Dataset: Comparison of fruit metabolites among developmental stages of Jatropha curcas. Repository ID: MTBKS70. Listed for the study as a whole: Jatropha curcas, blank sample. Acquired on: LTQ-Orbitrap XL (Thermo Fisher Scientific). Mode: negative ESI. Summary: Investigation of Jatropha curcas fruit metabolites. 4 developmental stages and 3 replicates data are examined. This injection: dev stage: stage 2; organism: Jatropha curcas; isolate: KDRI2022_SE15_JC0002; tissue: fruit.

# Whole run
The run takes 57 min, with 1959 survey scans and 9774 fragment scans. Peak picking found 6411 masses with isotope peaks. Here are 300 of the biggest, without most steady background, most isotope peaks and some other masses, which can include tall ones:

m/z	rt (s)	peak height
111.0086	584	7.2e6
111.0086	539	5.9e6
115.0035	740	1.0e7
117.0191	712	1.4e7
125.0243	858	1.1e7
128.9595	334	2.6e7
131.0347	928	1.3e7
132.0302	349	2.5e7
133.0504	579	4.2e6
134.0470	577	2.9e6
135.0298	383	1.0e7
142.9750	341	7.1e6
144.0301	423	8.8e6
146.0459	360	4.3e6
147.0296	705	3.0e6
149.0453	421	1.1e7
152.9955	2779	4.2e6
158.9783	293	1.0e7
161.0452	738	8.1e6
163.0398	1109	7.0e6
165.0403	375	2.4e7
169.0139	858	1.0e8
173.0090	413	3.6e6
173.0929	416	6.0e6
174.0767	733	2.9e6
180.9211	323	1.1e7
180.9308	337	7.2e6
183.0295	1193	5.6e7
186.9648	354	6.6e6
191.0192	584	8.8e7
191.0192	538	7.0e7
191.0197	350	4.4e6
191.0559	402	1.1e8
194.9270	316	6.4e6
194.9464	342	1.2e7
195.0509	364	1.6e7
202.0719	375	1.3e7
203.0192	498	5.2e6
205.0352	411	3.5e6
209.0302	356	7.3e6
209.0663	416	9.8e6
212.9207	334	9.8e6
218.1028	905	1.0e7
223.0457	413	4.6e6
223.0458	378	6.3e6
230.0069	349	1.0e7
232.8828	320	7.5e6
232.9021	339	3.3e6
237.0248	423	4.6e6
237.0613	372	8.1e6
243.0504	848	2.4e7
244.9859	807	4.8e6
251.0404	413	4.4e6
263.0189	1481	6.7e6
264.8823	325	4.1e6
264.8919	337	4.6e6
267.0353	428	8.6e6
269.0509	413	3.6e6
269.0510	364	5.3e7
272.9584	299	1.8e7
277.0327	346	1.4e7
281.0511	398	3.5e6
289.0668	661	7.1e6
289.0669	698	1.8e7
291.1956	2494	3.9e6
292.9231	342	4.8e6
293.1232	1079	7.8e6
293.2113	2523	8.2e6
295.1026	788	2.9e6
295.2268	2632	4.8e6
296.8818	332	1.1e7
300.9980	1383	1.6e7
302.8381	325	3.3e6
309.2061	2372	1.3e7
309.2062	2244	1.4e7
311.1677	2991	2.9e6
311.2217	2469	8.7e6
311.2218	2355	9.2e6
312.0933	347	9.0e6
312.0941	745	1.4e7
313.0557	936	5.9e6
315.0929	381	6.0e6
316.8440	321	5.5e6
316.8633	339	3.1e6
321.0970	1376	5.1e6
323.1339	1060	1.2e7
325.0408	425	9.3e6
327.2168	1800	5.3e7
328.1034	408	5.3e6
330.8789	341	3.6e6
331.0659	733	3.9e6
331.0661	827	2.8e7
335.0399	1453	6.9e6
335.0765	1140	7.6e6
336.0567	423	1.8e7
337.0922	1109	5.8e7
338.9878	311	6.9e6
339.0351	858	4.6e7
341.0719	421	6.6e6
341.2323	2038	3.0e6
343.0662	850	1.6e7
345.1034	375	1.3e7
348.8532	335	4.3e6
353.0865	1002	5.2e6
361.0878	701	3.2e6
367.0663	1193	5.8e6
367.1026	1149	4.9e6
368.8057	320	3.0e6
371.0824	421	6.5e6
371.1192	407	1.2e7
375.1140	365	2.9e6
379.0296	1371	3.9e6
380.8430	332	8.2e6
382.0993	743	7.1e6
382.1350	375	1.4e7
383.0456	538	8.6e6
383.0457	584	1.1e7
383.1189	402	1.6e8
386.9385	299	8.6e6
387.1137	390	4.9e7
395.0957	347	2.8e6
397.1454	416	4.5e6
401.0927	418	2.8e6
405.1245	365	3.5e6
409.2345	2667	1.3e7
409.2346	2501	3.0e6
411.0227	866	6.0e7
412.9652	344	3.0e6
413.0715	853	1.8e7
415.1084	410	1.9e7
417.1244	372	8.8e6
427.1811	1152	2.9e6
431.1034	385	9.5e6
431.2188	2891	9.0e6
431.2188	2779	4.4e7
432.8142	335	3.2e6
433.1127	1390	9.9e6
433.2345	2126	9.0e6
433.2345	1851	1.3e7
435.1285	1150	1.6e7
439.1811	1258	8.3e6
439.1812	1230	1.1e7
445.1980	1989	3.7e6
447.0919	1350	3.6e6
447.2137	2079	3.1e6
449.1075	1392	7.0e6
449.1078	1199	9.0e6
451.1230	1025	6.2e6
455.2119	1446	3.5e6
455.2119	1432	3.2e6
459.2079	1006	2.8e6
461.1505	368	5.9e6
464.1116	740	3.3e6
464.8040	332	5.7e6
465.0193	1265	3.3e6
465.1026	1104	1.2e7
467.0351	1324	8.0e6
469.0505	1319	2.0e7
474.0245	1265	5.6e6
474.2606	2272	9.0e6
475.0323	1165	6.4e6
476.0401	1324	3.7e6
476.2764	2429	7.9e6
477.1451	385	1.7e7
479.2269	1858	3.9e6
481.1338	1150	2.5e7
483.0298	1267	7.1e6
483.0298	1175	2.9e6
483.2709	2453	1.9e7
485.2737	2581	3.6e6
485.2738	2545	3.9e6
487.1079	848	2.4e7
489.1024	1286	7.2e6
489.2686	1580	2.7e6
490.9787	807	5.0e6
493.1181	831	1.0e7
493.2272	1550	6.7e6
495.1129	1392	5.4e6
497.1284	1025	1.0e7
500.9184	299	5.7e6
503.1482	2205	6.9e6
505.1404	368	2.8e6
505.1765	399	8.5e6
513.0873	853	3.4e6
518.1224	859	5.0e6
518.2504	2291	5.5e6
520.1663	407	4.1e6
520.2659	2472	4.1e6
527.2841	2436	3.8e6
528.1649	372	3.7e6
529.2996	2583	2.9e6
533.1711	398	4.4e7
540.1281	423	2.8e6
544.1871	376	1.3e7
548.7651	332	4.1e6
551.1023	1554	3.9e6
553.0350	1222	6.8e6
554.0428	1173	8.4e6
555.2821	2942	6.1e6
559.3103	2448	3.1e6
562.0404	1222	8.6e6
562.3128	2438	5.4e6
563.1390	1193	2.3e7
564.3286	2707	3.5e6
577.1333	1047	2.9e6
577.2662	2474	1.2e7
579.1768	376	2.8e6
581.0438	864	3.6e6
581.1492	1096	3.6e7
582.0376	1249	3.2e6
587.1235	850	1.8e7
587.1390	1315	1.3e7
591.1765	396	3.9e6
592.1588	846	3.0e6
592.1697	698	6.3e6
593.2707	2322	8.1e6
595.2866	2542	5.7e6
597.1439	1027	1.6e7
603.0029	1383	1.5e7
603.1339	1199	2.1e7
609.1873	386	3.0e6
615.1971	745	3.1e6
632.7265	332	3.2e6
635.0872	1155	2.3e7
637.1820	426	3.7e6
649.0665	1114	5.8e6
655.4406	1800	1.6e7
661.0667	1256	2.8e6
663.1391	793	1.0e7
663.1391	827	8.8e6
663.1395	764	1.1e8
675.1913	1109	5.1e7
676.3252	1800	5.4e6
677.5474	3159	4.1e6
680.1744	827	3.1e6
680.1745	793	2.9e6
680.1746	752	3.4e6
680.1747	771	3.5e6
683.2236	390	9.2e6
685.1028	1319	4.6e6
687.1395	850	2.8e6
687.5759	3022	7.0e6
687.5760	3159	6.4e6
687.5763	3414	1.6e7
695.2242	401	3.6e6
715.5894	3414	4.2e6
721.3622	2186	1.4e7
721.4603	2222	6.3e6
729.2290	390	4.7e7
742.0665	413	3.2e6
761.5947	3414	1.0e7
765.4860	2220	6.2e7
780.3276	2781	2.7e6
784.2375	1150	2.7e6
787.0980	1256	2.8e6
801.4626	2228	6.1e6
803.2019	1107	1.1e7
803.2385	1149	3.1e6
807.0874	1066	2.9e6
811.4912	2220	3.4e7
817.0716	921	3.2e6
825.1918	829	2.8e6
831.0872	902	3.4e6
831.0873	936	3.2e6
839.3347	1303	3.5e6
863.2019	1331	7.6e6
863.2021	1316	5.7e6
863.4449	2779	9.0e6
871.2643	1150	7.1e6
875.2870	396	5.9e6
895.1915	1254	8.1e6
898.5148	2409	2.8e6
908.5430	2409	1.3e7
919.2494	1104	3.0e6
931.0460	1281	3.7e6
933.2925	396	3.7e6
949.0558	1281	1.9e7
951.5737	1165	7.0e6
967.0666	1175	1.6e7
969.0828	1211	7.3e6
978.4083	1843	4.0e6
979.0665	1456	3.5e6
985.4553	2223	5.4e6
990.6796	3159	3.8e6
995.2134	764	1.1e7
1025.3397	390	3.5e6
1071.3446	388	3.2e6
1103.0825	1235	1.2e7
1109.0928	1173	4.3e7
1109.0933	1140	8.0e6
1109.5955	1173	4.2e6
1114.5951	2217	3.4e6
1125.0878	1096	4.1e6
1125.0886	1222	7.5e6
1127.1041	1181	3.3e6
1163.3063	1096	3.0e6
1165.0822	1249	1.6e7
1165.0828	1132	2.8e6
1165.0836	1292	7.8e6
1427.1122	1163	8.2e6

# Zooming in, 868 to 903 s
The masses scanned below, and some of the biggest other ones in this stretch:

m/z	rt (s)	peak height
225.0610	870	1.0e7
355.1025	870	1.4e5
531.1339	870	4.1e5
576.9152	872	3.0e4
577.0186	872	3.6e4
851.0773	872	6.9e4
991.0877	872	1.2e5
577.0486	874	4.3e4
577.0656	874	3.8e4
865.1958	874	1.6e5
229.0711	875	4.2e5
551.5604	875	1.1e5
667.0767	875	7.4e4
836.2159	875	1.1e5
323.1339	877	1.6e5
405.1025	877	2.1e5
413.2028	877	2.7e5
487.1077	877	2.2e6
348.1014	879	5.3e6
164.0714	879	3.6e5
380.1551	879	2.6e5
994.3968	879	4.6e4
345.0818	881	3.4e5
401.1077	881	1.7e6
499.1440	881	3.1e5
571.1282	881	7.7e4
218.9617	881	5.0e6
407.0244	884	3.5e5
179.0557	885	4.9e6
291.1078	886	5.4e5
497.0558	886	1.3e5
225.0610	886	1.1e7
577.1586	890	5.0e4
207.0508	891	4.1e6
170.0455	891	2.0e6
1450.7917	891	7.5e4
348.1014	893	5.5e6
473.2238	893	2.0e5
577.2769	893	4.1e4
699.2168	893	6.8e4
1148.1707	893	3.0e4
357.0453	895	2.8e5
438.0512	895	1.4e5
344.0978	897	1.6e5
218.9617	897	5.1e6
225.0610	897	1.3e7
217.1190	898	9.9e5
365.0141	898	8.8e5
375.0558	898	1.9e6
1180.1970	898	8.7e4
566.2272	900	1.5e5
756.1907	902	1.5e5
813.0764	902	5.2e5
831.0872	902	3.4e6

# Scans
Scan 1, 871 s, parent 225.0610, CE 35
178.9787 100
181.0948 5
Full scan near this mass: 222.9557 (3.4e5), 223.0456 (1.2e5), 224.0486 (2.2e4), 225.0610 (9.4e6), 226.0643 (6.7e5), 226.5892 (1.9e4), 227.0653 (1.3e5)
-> Ion formula probably C7H13O8-. Much of the strong signal is not assigned to this ion.

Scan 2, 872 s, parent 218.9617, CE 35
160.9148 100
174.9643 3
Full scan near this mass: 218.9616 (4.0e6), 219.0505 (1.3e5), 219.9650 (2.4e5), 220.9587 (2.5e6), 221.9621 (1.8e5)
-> Ion formula probably C8H5Cl2O3-. A better scan would help confirm this. Much of the strong signal is not assigned to this ion.

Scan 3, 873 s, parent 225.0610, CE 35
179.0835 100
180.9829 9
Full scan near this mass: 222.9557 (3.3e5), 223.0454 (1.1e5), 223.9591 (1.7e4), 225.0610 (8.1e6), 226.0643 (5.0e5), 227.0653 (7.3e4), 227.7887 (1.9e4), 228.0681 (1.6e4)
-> Ion formula probably C7H13O8-. A better scan would help confirm this. Much of the strong signal is not assigned to this ion.

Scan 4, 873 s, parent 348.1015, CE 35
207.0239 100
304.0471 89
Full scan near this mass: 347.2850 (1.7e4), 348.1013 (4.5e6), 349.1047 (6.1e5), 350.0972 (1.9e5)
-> Tentatively Ampicillin, CC1(C)SC2C(NC(=O)C(N)c3ccccc3)C(=O)N2C1C(=O)O or a related isomer (C16H19N3O4S, [M-H]-). A better scan would help confirm this. Confidence 0.68.
Fragment ions:
207.0239 = C9H7N2O2S- (C7H11NO2 lost)

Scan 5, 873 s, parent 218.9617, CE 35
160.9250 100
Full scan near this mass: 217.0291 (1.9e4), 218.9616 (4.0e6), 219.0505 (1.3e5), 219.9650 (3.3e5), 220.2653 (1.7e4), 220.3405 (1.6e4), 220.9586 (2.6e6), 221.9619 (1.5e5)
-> Ion formula C8H5Cl2O3-; adduct and structure open. A better scan would help confirm this. Much of the strong signal is not assigned to this ion.

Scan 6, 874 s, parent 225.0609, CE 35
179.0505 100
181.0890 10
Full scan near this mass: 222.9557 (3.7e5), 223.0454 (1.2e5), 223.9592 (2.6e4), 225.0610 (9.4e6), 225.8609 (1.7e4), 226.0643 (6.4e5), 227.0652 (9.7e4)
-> Ion formula probably C7H13O8-. A better scan would help confirm this. Much of the strong signal is not assigned to this ion.

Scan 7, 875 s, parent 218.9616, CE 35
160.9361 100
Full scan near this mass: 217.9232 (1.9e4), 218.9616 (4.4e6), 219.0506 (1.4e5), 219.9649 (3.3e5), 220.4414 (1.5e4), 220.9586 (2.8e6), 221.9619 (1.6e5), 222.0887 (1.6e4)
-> Ion formula probably C8H5Cl2O3-. Much of the strong signal is not assigned to this ion.

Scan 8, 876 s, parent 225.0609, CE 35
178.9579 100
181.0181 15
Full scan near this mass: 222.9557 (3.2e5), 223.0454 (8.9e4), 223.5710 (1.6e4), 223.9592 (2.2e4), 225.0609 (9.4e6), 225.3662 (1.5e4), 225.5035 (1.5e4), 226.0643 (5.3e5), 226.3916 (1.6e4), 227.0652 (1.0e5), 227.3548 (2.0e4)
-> Ion formula probably C7H13O8-. A better scan would help confirm this. Much of the strong signal is not assigned to this ion.

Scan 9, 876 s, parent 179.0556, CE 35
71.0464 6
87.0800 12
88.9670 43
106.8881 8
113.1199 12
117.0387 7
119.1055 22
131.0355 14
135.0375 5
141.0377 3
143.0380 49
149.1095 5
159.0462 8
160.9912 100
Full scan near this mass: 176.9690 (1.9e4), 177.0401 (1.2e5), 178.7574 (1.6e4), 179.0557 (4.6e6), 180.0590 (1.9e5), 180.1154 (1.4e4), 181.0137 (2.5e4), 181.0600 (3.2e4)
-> Ion formula probably C6H11O6-. This ion alone may not settle the call. Much of the strong signal is not assigned to this ion.

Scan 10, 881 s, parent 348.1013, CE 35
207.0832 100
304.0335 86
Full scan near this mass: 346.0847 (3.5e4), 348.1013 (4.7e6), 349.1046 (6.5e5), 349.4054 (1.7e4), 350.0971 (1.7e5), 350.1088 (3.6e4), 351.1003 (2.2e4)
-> Tentatively Ampicillin, CC1(C)SC2C(NC(=O)C(N)c3ccccc3)C(=O)N2C1C(=O)O or a related isomer (C16H19N3O4S, [M-H]-). A better scan would help confirm this. Confidence 0.68.

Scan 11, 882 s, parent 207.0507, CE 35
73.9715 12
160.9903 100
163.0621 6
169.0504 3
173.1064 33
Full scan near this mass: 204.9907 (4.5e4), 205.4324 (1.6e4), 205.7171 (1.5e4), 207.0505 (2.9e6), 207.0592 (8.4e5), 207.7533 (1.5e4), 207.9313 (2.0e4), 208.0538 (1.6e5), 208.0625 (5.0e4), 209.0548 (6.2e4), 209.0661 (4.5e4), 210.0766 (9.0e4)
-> Ion formula probably C7H11O7-. This ion alone may not settle the call. Much of the strong signal is not assigned to this ion.

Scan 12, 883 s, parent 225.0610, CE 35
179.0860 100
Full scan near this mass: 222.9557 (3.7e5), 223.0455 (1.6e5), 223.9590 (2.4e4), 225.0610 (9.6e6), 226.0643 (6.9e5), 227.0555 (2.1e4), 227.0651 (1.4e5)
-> Ion formula probably C7H13O8-. A better scan would help confirm this. Much of the strong signal is not assigned to this ion.

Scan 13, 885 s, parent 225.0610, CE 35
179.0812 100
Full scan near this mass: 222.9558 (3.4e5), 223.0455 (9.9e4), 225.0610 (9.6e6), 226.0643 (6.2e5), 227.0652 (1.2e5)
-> Ion formula probably C7H13O8-. A better scan would help confirm this. Much of the strong signal is not assigned to this ion.

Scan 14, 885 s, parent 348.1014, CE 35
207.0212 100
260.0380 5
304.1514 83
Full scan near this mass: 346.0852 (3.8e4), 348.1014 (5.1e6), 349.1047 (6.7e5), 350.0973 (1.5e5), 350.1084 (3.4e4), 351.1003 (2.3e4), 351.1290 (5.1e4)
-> Ion formula probably C16H18N3O4S-. A better scan would help confirm this. Much of the strong signal is not assigned to this ion.

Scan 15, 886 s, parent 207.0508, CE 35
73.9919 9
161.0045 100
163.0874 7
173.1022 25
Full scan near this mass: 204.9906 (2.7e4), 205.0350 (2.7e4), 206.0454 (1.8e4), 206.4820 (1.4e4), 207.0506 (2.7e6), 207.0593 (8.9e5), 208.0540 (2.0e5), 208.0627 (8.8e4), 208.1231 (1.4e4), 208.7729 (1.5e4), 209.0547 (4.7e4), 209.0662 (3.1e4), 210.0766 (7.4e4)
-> Ion formula probably C7H11O7-. This ion alone may not settle the call. Much of the strong signal is not assigned to this ion.

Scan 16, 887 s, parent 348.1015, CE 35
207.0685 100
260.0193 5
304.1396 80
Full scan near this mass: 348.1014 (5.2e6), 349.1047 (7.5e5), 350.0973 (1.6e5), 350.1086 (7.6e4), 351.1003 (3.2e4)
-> Ion formula probably C16H18N3O4S-. A better scan would help confirm this.

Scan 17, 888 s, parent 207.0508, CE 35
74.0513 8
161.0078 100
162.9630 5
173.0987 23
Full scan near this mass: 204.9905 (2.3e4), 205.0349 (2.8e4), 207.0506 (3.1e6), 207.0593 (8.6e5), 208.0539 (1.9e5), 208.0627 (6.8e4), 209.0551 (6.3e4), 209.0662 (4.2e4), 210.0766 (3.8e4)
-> Ion formula probably C7H11O7-. This ion alone may not settle the call. Confidence 0.81.
Fragment ions:
161.0078 = C5H5O6- (C2H6O lost)

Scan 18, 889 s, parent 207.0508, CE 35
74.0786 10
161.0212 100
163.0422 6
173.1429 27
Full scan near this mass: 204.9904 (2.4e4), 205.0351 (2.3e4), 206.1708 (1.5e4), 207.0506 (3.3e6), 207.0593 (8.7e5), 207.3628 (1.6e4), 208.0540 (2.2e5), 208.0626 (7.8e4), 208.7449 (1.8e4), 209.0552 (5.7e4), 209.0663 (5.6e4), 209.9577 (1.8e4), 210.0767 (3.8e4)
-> Ion formula probably C7H11O7-. This ion alone may not settle the call. Much of the strong signal is not assigned to this ion.

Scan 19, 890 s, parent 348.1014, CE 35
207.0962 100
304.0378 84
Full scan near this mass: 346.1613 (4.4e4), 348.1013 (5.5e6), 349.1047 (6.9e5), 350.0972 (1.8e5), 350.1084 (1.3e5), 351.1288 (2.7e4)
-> Tentatively Ampicillin, CC1(C)SC2C(NC(=O)C(N)c3ccccc3)C(=O)N2C1C(=O)O or a related isomer (C16H19N3O4S, [M-H]-). A better scan would help confirm this. Confidence 0.54.
Fragment ions:
207.0962 = C11H15N2S- (C5H3NO4 lost)
304.0378 = C13H10N3O4S- (C3H8 lost)

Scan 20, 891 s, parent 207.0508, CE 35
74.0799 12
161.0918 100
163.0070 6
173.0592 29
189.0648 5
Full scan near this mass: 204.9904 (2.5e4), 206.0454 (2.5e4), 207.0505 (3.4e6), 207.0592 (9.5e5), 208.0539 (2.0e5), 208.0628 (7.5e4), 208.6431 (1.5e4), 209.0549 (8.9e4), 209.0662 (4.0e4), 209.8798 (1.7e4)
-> Ion formula probably C7H11O7-. This ion alone may not settle the call. Much of the strong signal is not assigned to this ion.

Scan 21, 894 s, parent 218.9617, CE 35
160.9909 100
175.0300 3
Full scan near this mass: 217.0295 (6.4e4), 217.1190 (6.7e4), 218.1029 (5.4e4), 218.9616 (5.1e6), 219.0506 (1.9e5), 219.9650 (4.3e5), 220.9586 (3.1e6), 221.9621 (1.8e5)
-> Ion formula probably C8H5Cl2O3-. A better scan would help confirm this. Much of the strong signal is not assigned to this ion.

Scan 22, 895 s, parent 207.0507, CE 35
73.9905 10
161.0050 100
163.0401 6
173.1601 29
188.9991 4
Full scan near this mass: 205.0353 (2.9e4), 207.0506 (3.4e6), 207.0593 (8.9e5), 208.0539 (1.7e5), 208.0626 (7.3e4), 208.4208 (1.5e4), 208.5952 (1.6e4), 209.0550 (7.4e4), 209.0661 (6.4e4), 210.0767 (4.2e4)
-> Ion formula probably C7H11O7-. This ion alone may not settle the call. Much of the strong signal is not assigned to this ion.

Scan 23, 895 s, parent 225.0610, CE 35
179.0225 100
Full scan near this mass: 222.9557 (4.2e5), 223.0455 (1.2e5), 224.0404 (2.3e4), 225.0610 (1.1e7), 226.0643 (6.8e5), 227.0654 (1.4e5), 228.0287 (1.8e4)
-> Ion formula probably C7H13O8-. A better scan would help confirm this. Much of the strong signal is not assigned to this ion.

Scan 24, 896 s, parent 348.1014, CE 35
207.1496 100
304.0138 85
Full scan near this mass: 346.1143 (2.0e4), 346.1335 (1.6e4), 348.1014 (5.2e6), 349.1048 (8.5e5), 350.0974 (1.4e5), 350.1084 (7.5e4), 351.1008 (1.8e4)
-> Ion formula probably C16H18N3O4S-. A better scan would help confirm this. Much of the strong signal is not assigned to this ion.

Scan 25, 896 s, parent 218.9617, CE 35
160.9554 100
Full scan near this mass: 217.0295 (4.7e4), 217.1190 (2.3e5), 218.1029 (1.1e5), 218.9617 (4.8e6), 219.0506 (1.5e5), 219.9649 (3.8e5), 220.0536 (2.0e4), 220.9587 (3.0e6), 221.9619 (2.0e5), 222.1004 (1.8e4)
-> Ion formula probably C8H5Cl2O3-. A better scan would help confirm this. Confidence 0.88.
Fragment ions:
160.9554 = C6H3Cl2O- (C2H2O2 lost)

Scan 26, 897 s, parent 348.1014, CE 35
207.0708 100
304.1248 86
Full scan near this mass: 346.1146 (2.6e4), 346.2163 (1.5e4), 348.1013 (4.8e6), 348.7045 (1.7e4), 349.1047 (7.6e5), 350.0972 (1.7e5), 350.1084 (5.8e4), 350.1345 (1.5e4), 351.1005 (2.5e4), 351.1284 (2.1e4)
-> Ion formula probably C16H18N3O4S-. A better scan would help confirm this.

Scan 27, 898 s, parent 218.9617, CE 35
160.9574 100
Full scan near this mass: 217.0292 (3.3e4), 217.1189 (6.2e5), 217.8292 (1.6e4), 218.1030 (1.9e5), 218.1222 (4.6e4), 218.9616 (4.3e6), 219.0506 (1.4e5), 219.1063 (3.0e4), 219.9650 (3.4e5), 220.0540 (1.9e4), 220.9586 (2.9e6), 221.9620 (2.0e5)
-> Ion formula probably C8H5Cl2O3-. Confidence 0.89.
Fragment ions:
160.9574 = C6H3Cl2O- (C2H2O2 lost)

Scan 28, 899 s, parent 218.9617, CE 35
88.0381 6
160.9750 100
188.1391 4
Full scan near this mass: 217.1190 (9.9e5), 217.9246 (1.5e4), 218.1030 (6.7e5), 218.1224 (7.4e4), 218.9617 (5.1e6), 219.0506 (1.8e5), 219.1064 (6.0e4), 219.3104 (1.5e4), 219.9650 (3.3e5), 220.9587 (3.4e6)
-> Ion formula probably C8H5Cl2O3-. A better scan would help confirm this. Much of the strong signal is not assigned to this ion.

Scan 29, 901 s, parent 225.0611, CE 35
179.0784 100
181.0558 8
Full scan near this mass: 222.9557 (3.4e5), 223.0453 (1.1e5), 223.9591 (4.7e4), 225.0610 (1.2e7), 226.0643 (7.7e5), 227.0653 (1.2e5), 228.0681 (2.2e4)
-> Ion formula probably C7H13O8-. This ion alone may not settle the call. Much of the strong signal is not assigned to this ion.

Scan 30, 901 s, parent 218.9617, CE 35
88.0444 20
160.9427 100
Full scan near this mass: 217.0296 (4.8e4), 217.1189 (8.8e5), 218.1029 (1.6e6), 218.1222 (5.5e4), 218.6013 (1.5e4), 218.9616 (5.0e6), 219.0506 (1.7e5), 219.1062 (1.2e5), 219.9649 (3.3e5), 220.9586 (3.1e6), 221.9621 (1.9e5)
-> Ion formula C8H5Cl2O3-; adduct and structure open. A better scan would help confirm this. Much of the strong signal is not assigned to this ion.

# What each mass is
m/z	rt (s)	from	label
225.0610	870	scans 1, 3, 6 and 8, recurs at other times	tentatively C7H13O8- (the spectrum may be mixed) (perhaps background, or a peak's tail)
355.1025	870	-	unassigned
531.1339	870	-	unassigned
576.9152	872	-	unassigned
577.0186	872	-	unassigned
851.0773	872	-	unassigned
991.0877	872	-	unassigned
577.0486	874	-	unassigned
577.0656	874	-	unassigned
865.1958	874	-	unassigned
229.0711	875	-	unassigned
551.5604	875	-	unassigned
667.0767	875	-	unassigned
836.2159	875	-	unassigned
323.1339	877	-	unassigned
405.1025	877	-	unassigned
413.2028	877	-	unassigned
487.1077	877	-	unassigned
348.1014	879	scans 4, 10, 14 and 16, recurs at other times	tentatively Ampicillin or an isomer, C16H19N3O4S [M-H]- (perhaps background, or a peak's tail)
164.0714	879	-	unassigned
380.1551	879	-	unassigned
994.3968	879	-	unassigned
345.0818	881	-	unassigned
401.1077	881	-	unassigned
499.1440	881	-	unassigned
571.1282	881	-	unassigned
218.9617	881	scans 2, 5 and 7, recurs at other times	tentatively C8H5Cl2O3- (the spectrum may be mixed) (perhaps background, or a peak's tail)
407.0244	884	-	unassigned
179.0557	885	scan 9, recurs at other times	tentatively C6H11O6- (the spectrum may be mixed) (perhaps background, or a peak's tail)
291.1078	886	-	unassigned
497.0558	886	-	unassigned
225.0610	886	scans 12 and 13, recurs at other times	tentatively C7H13O8- (the spectrum may be mixed) (perhaps background, or a peak's tail)
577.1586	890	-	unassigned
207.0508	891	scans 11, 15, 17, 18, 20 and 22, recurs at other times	tentatively C7H11O7- (the spectrum may be mixed) (perhaps background, or a peak's tail)
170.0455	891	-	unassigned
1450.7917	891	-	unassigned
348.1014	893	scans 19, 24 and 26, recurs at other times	tentatively Ampicillin or an isomer, C16H19N3O4S [M-H]- (perhaps background, or a peak's tail)
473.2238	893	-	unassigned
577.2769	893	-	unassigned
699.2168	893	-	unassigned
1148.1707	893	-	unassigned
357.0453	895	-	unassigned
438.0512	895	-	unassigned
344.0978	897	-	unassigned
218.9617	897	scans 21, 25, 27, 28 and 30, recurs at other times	tentatively C8H5Cl2O3- (the spectrum may be mixed) (perhaps background, or a peak's tail)
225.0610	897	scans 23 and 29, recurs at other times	tentatively C7H13O8- (the spectrum may be mixed) (perhaps background, or a peak's tail)
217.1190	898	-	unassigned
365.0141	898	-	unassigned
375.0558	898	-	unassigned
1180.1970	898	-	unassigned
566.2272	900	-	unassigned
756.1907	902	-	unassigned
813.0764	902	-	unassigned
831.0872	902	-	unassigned